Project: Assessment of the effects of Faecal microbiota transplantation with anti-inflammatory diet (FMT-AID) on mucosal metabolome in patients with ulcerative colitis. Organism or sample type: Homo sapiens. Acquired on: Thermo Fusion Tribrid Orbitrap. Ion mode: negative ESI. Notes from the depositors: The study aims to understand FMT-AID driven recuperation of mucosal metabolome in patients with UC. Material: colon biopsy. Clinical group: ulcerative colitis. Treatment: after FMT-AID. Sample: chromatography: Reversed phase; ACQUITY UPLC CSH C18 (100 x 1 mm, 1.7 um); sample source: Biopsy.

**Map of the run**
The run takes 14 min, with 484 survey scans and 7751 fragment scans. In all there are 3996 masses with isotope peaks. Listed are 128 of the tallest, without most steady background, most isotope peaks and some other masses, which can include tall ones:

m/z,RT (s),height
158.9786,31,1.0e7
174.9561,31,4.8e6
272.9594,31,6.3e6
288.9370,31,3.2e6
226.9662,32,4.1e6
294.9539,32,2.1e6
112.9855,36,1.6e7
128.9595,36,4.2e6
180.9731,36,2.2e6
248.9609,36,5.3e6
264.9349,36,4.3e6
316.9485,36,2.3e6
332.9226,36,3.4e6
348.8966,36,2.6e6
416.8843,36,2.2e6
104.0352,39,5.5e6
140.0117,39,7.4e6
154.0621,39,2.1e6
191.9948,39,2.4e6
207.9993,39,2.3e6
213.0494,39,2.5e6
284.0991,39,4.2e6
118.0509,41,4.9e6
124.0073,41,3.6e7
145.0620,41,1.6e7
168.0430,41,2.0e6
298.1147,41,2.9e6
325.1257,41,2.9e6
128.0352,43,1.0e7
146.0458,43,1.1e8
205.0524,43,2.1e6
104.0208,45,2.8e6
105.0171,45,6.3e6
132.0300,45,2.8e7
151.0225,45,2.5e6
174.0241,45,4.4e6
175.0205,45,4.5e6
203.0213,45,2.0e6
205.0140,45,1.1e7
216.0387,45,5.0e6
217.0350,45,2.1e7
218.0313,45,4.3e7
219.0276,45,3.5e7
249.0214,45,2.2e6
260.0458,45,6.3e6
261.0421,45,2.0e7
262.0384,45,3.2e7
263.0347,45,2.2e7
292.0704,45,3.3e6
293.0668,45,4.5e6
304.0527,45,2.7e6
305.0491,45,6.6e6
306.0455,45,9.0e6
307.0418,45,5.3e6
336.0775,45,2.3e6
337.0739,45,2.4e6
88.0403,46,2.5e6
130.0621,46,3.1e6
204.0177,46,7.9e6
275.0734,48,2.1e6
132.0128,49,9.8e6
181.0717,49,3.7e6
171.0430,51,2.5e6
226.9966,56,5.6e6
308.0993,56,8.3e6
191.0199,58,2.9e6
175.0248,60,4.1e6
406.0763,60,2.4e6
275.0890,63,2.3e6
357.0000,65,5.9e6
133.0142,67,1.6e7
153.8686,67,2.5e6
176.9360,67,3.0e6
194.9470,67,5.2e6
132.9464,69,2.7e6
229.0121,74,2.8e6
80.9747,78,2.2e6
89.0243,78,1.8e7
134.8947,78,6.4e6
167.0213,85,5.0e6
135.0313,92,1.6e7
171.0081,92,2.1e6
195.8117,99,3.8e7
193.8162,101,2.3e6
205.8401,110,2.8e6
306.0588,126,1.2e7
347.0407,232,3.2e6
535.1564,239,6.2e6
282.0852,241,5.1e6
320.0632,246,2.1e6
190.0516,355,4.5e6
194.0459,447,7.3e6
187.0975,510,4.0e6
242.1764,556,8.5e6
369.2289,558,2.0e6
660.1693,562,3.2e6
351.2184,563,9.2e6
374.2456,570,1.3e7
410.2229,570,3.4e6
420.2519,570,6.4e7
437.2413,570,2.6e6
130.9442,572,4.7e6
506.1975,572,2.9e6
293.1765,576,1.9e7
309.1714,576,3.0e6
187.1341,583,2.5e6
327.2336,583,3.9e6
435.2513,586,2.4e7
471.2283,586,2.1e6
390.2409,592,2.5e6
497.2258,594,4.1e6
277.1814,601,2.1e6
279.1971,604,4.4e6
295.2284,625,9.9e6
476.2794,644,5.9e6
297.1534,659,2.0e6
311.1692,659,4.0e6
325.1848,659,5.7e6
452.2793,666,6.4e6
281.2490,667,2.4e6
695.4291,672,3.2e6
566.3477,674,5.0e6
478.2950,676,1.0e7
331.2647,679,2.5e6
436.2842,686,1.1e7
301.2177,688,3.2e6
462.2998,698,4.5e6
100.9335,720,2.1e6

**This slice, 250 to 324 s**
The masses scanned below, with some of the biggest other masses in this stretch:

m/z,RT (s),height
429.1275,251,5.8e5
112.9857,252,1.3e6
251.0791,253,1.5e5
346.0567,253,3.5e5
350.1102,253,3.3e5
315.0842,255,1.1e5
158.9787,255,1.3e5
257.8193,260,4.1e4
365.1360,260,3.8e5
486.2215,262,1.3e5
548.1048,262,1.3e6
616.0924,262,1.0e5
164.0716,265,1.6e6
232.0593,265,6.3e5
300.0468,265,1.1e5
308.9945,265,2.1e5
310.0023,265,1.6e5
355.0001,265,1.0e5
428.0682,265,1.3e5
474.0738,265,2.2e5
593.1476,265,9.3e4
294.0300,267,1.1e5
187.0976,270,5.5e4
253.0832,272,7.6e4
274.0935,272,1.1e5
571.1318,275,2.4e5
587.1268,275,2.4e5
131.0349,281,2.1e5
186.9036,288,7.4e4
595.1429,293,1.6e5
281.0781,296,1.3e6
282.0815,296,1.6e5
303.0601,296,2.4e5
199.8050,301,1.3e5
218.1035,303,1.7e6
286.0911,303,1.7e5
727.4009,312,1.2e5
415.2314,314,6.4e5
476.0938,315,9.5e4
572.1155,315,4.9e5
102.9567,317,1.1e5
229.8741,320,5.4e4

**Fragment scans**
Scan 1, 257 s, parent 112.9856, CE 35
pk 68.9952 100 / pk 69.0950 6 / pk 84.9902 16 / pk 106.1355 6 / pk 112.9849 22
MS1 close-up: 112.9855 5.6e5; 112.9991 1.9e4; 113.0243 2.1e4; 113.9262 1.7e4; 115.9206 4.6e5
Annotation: Likely formula C2HF3O2 ([M-H]-, ion C2F3O2-). Estimated probability 0.98.
Ranked candidates for C2HF3O2 [M-H]-: Trifluoroacetic acid, O=C(O)C(F)(F)F, p=41%; 2,2-difluoro-2-hydroxyacetyl fluoride, O=C(F)C(O)(F)F, p=19%; not listed, p=40%
Peaks: 68.9952: CF3- loss of CO2; 84.9902: CF3O- loss of CO; 112.9849: C2F3O2- (precursor)

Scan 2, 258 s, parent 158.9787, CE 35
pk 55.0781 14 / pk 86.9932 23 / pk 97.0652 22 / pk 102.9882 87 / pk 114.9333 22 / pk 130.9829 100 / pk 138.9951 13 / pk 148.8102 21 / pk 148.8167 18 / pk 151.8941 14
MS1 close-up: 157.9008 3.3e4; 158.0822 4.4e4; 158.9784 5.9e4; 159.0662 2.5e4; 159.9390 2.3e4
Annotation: Probably not a sample metabolite as such: magnesium adduct ion, MgC3H3O6-. Estimated probability 0.86. The spectrum may be mixed.

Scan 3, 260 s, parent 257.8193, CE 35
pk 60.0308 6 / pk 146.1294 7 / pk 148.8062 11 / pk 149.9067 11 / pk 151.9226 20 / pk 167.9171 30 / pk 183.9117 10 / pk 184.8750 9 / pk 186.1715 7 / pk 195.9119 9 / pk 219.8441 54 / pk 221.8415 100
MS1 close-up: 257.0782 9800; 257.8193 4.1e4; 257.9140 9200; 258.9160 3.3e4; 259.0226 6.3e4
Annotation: Likely inorganic or metal-containing ion. Estimated probability 0.80.

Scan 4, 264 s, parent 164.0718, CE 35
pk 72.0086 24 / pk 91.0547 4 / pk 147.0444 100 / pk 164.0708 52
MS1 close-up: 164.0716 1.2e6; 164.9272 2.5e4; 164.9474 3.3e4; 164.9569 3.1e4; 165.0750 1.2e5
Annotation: Composition C9H10NO2-; not identified further. Estimated probability 1.00. Class: Carboxylic acids and derivatives.
Peaks: 72.0086: C2H2NO2- loss of C7H8; 91.0547: C7H7- loss of C2H3NO2; 147.0444: C9H7O2- loss of NH3; 164.0708: C9H10NO2- (precursor)

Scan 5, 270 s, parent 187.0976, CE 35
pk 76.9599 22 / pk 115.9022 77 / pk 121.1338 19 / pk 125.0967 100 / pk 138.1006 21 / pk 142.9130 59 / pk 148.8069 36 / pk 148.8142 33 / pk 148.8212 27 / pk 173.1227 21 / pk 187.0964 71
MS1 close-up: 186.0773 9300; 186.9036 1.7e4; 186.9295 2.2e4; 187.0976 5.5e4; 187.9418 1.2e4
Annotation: Tentative composition C9H15O4-. Much of the strong signal is not assigned to this ion. The spectrum may be mixed.

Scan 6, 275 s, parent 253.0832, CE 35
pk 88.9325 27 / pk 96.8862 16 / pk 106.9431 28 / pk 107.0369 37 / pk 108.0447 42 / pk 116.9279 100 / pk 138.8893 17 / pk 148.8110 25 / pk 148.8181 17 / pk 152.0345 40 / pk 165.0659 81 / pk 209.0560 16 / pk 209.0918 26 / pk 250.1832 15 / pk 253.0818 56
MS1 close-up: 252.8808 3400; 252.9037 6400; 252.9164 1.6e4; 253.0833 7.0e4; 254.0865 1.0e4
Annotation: Tentative composition C11H13N2O5-. Another ion of the same compound would help confirm this.

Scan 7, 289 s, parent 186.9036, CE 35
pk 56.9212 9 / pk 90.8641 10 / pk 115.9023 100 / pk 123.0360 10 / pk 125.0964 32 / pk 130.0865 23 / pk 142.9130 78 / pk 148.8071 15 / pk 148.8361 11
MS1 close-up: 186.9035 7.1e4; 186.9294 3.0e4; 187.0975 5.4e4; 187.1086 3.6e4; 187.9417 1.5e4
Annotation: Likely inorganic or metal-containing ion. Estimated probability 0.80. The spectrum may be mixed.

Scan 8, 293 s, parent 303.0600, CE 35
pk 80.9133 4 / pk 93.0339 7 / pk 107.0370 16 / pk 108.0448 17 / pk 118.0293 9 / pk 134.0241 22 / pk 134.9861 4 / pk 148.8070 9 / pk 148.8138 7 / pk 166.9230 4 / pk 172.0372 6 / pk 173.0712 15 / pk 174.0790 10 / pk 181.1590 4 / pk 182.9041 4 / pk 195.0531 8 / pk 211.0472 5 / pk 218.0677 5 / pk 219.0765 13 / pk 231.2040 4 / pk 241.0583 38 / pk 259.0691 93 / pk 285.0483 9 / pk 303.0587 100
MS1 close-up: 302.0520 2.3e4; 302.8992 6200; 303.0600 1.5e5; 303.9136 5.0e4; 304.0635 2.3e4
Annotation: Likely formula C12H14N2O6 ([M+Na-2H]-, ion C12H12N2NaO6-). Another ion of the same compound would help confirm this. Estimated probability 0.93.
Peaks: 93.0339: C6H5O-; 107.0370: C6H5NO-•; 108.0448: C6H6NO- loss of C6H6NNaO5; 118.0293: C7H4NO- loss of C5H8NNaO5; 134.0241: C7H4NO2- loss of C5H8NNaO4; 172.0372: C8H7NNaO2- loss of C4H5NO4; 173.0712: C10H9N2O- loss of C2H3NaO5; 174.0790: C10H10N2O-•; 195.0531: C10H8N2NaO- loss of C2H4O5; 211.0472: C10H8N2NaO2- loss of C2H4O4; 219.0765: C11H11N2O3- loss of CHNaO3; 241.0583: C11H10N2NaO3- loss of CH2O3; 259.0691: C11H12N2NaO4- loss of CO2; 285.0483: C12H10N2NaO5- loss of H2O; 303.0587: C12H12N2NaO6- (precursor)

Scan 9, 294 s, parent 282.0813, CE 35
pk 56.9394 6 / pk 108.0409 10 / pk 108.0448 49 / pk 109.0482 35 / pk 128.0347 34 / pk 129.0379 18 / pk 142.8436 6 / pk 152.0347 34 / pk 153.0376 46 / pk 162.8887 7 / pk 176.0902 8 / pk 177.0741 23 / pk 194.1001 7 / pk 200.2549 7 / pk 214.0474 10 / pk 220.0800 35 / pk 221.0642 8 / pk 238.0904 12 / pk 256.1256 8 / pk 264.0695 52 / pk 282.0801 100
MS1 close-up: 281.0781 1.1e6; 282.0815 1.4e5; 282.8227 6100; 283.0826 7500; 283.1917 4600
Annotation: Tentative composition C12H13N2O6-. What was isolated is the M+1 isotope of that ion.

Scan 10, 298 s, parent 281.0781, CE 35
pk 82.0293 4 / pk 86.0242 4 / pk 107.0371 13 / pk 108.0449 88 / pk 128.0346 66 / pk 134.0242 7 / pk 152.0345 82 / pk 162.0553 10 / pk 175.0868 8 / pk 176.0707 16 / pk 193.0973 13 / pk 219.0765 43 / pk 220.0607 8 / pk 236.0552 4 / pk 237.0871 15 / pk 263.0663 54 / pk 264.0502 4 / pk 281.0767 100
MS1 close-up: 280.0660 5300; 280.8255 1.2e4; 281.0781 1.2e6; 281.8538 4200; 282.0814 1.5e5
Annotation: Comes out with scan 8, and the two masses fit one molecule, C12H14N2O6, as [M+Na-2H]- there and [M-H]- here. So this ion is probably C12H13N2O6-.
Peaks: 82.0293: C4H4NO- loss of C8H9NO5; 86.0242: C3H4NO2- loss of C9H9NO4; 107.0371: C6H5NO-•; 108.0449: C6H6NO- loss of C6H7NO5; 128.0346: C5H6NO3- loss of C7H7NO3; 134.0242: C7H4NO2- loss of C5H9NO4; 152.0345: C7H6NO3- loss of C5H7NO3; 162.0553: C9H8NO2- loss of C3H5NO4; 175.0868: C10H11N2O- loss of C2H2O5; 176.0707: C10H10NO2- loss of C2H3NO4; 193.0973: C10H13N2O2- loss of C2O4; 219.0765: C11H11N2O3- loss of CH2O3; 220.0607: C11H10NO4- loss of CH3NO2; 236.0552: C11H10NO5- loss of CH3NO; 237.0871: C11H13N2O4- loss of CO2; 263.0663: C12H11N2O5- loss of H2O; 264.0502: C12H10NO6- loss of NH3; 281.0767: C12H13N2O6- (precursor)

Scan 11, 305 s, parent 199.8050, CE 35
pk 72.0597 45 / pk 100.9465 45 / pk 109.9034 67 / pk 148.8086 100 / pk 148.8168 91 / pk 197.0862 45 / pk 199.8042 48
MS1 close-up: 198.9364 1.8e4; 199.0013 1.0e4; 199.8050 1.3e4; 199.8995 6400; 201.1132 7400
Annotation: Likely inorganic or metal-containing ion. Estimated probability 0.65. The spectrum may be mixed.

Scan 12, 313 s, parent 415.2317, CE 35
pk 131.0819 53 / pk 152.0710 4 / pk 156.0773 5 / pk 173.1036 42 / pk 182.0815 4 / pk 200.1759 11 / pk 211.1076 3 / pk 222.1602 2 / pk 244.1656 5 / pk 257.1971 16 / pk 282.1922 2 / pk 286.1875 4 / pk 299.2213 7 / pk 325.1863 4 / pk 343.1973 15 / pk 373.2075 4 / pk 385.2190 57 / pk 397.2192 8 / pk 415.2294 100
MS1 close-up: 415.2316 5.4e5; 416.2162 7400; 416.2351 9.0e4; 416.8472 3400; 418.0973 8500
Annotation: Likely formula C17H32N6O6 ([M-H]-, ion C17H31N6O6-). Estimated probability 0.98.
Peaks: 131.0819: C5H11N2O2-; 152.0710: C8H10NO2-; 156.0773: C6H10N3O2-; 173.1036: C6H13N4O2-; 182.0815: C9H12NO3-; 200.1759: C10H22N3O-; 211.1076: C10H15N2O3-; 222.1602: C12H20N3O- loss of C5H11N3O5; 244.1656: C11H22N3O3- loss of C6H9N3O3; 257.1971: C12H25N4O2- loss of C5H6N2O4; 282.1922: C13H24N5O2- loss of C4H7NO4; 286.1875: C12H24N5O3- loss of C5H7NO3; 325.1863: C15H25N4O4- loss of C2H6N2O2; 343.1973: C15H27N4O5- loss of C2H4N2O; 373.2075: C16H29N4O6- loss of CH2N2; 385.2190: C16H29N6O5- loss of CH2O; 397.2192: C17H29N6O5- loss of H2O; 415.2294: C17H31N6O6- (precursor)

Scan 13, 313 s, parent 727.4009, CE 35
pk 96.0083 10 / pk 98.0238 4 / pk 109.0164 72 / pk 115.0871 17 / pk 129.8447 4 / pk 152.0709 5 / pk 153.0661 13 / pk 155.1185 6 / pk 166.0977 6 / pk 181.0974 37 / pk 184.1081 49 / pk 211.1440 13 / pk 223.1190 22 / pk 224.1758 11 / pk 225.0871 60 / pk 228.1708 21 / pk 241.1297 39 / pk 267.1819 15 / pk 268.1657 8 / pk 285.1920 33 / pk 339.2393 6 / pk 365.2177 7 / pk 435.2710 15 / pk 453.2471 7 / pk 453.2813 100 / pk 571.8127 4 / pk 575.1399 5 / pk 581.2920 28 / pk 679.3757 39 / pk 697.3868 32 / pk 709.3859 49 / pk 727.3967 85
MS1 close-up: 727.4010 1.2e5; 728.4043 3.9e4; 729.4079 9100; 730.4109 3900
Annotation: Likely formula C32H56N8O11 ([M-H]-, ion C32H55N8O11-). Estimated probability 0.95. Class: Polypeptides.
Ranked candidates for C32H56N8O11 [M-H]-: CC(C)CC(NC(=O)C(N)C(C)C)C(=O)NC(CO)C(=O)N1CCCC1C(=O)NC(C)C(=O)NC(CC(=O)O)C(=O)NC(CCCCN)C(=O)O, p=11%; not listed, p=89%
Peaks: 96.0083: C4H2NO2-; 98.0238: C4H4NO2-; 109.0164: C5H3NO2-•; 115.0871: C5H11N2O-; 152.0709: C8H10NO2-; 153.0661: C7H9N2O2-; 155.1185: C8H15N2O-; 166.0977: C8H12N3O-; 181.0974: C9H13N2O2-; 184.1081: C8H14N3O2-; 211.1440: C11H19N2O2-; 223.1190: C10H15N4O2-; 224.1758: C12H22N3O-; 225.0871: C10H13N2O4-; 228.1708: C11H22N3O2-; 241.1297: C10H17N4O3-; 267.1819: C13H23N4O2-; 268.1657: C13H22N3O3-; 285.1920: C13H25N4O3-; 339.2393: C17H31N4O3-; 435.2710: C21H35N6O4-; 453.2471: C24H37O8-; 453.2813: C21H37N6O5-; 679.3757: C31H51N8O9- loss of CH4O2; 697.3868: C31H53N8O10- loss of CH2O; 709.3859: C32H53N8O10- loss of H2O; 727.3967: C32H55N8O11- (precursor)

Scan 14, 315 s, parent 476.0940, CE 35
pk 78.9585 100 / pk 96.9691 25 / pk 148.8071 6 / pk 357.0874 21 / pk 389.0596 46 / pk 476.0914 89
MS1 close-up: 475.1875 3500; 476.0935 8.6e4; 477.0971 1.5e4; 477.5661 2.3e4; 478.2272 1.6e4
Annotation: Likely inorganic or metal-containing ion. Estimated probability 0.80.

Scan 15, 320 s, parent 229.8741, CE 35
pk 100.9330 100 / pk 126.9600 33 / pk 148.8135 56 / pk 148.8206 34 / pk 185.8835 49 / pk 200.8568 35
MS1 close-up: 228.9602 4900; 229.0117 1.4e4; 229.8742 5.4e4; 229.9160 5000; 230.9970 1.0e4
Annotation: Likely inorganic or metal-containing ion. Estimated probability 0.65.

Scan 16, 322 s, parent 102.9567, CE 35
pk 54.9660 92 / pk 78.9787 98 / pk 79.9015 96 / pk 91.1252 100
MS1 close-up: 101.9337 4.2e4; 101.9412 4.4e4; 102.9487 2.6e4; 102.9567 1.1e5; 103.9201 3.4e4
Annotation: Likely inorganic or metal-containing ion. Estimated probability 0.65.

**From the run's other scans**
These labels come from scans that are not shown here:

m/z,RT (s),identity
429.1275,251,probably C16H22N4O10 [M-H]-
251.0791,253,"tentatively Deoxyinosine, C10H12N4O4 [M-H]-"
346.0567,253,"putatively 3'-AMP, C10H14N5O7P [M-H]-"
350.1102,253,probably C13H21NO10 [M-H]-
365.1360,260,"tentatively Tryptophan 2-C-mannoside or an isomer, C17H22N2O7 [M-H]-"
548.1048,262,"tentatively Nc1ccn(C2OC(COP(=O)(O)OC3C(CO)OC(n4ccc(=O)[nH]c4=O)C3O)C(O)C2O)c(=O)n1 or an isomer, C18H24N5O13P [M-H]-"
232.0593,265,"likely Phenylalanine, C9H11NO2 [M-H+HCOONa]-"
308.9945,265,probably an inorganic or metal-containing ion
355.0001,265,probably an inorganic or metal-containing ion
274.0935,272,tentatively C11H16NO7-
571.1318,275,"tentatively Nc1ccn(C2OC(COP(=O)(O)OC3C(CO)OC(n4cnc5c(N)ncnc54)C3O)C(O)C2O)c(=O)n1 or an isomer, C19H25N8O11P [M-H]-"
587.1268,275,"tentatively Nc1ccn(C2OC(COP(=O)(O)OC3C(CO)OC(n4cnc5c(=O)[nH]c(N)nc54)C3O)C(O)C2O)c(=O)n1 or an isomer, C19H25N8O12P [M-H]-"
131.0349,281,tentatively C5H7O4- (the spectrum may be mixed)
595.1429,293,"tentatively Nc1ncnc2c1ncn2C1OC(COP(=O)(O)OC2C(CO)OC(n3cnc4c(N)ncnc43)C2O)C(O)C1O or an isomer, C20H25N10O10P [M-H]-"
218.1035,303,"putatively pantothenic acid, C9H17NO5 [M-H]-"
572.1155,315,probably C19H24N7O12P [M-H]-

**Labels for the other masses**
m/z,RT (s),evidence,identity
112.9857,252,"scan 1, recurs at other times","probably C2HF3O2 [M-H]- (perhaps background, or a peak's tail)"
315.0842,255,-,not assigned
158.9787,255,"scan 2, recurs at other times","probably a magnesium adduct ion (perhaps background, or a peak's tail)"
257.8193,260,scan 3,probably an inorganic or metal-containing ion
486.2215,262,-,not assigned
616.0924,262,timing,probably [M-H+HCOONa]- of the molecule that gives 548.1048 (C18H24N5O13P)
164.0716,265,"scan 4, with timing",probably [M-H]- of the molecule that gives 232.0593 (likely Phenylalanine)
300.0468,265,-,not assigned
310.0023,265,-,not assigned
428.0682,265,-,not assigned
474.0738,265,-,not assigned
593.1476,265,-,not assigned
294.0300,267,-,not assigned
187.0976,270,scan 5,tentatively C9H15O4- (the spectrum may be mixed)
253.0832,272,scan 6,tentatively C11H13N2O5-
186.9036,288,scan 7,probably an inorganic or metal-containing ion
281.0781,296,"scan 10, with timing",probably [M-H]- of the molecule that gives 303.0601 (C12H14N2O6)
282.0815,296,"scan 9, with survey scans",probably an isotope peak of 281.0781
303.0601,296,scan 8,probably C12H14N2O6 [M+Na-2H]-
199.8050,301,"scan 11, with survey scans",probably an isotope peak of 197.8079
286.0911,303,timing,probably [M-H+HCOONa]- of the molecule that gives 218.1035 (putatively pantothenic acid)
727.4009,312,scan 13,probably C32H56N8O11 [M-H]-
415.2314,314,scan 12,probably C17H32N6O6 [M-H]-
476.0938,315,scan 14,probably an inorganic or metal-containing ion
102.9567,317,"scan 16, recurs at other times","probably an inorganic or metal-containing ion (perhaps background, or a peak's tail)"
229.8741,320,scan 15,probably an inorganic or metal-containing ion

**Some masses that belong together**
- At 262 s, 2 masses probably come from one molecule, tentatively Nc1ccn(C2OC(COP(=O)(O)OC3C(CO)OC(n4ccc(=O)[nH]c4=O)C3O)C(O)C2O)c(=O)n1 or an isomer (C18H24N5O13P): 548.1048 [M-H]- and 616.0924 [M-H+HCOONa]-.
- At 265 s, 2 masses probably come from one molecule, likely Phenylalanine (C9H11NO2): 232.0593 [M-H+HCOONa]- and 164.0716 [M-H]-.
- At 296 s, 2 masses probably come from one molecule, C12H14N2O6: 303.0601 [M+Na-2H]- and 281.0781 [M-H]-.
- At 303 s, 2 masses probably come from one molecule, putatively pantothenic acid (C9H17NO5): 218.1035 [M-H]- and 286.0911 [M-H+HCOONa]-.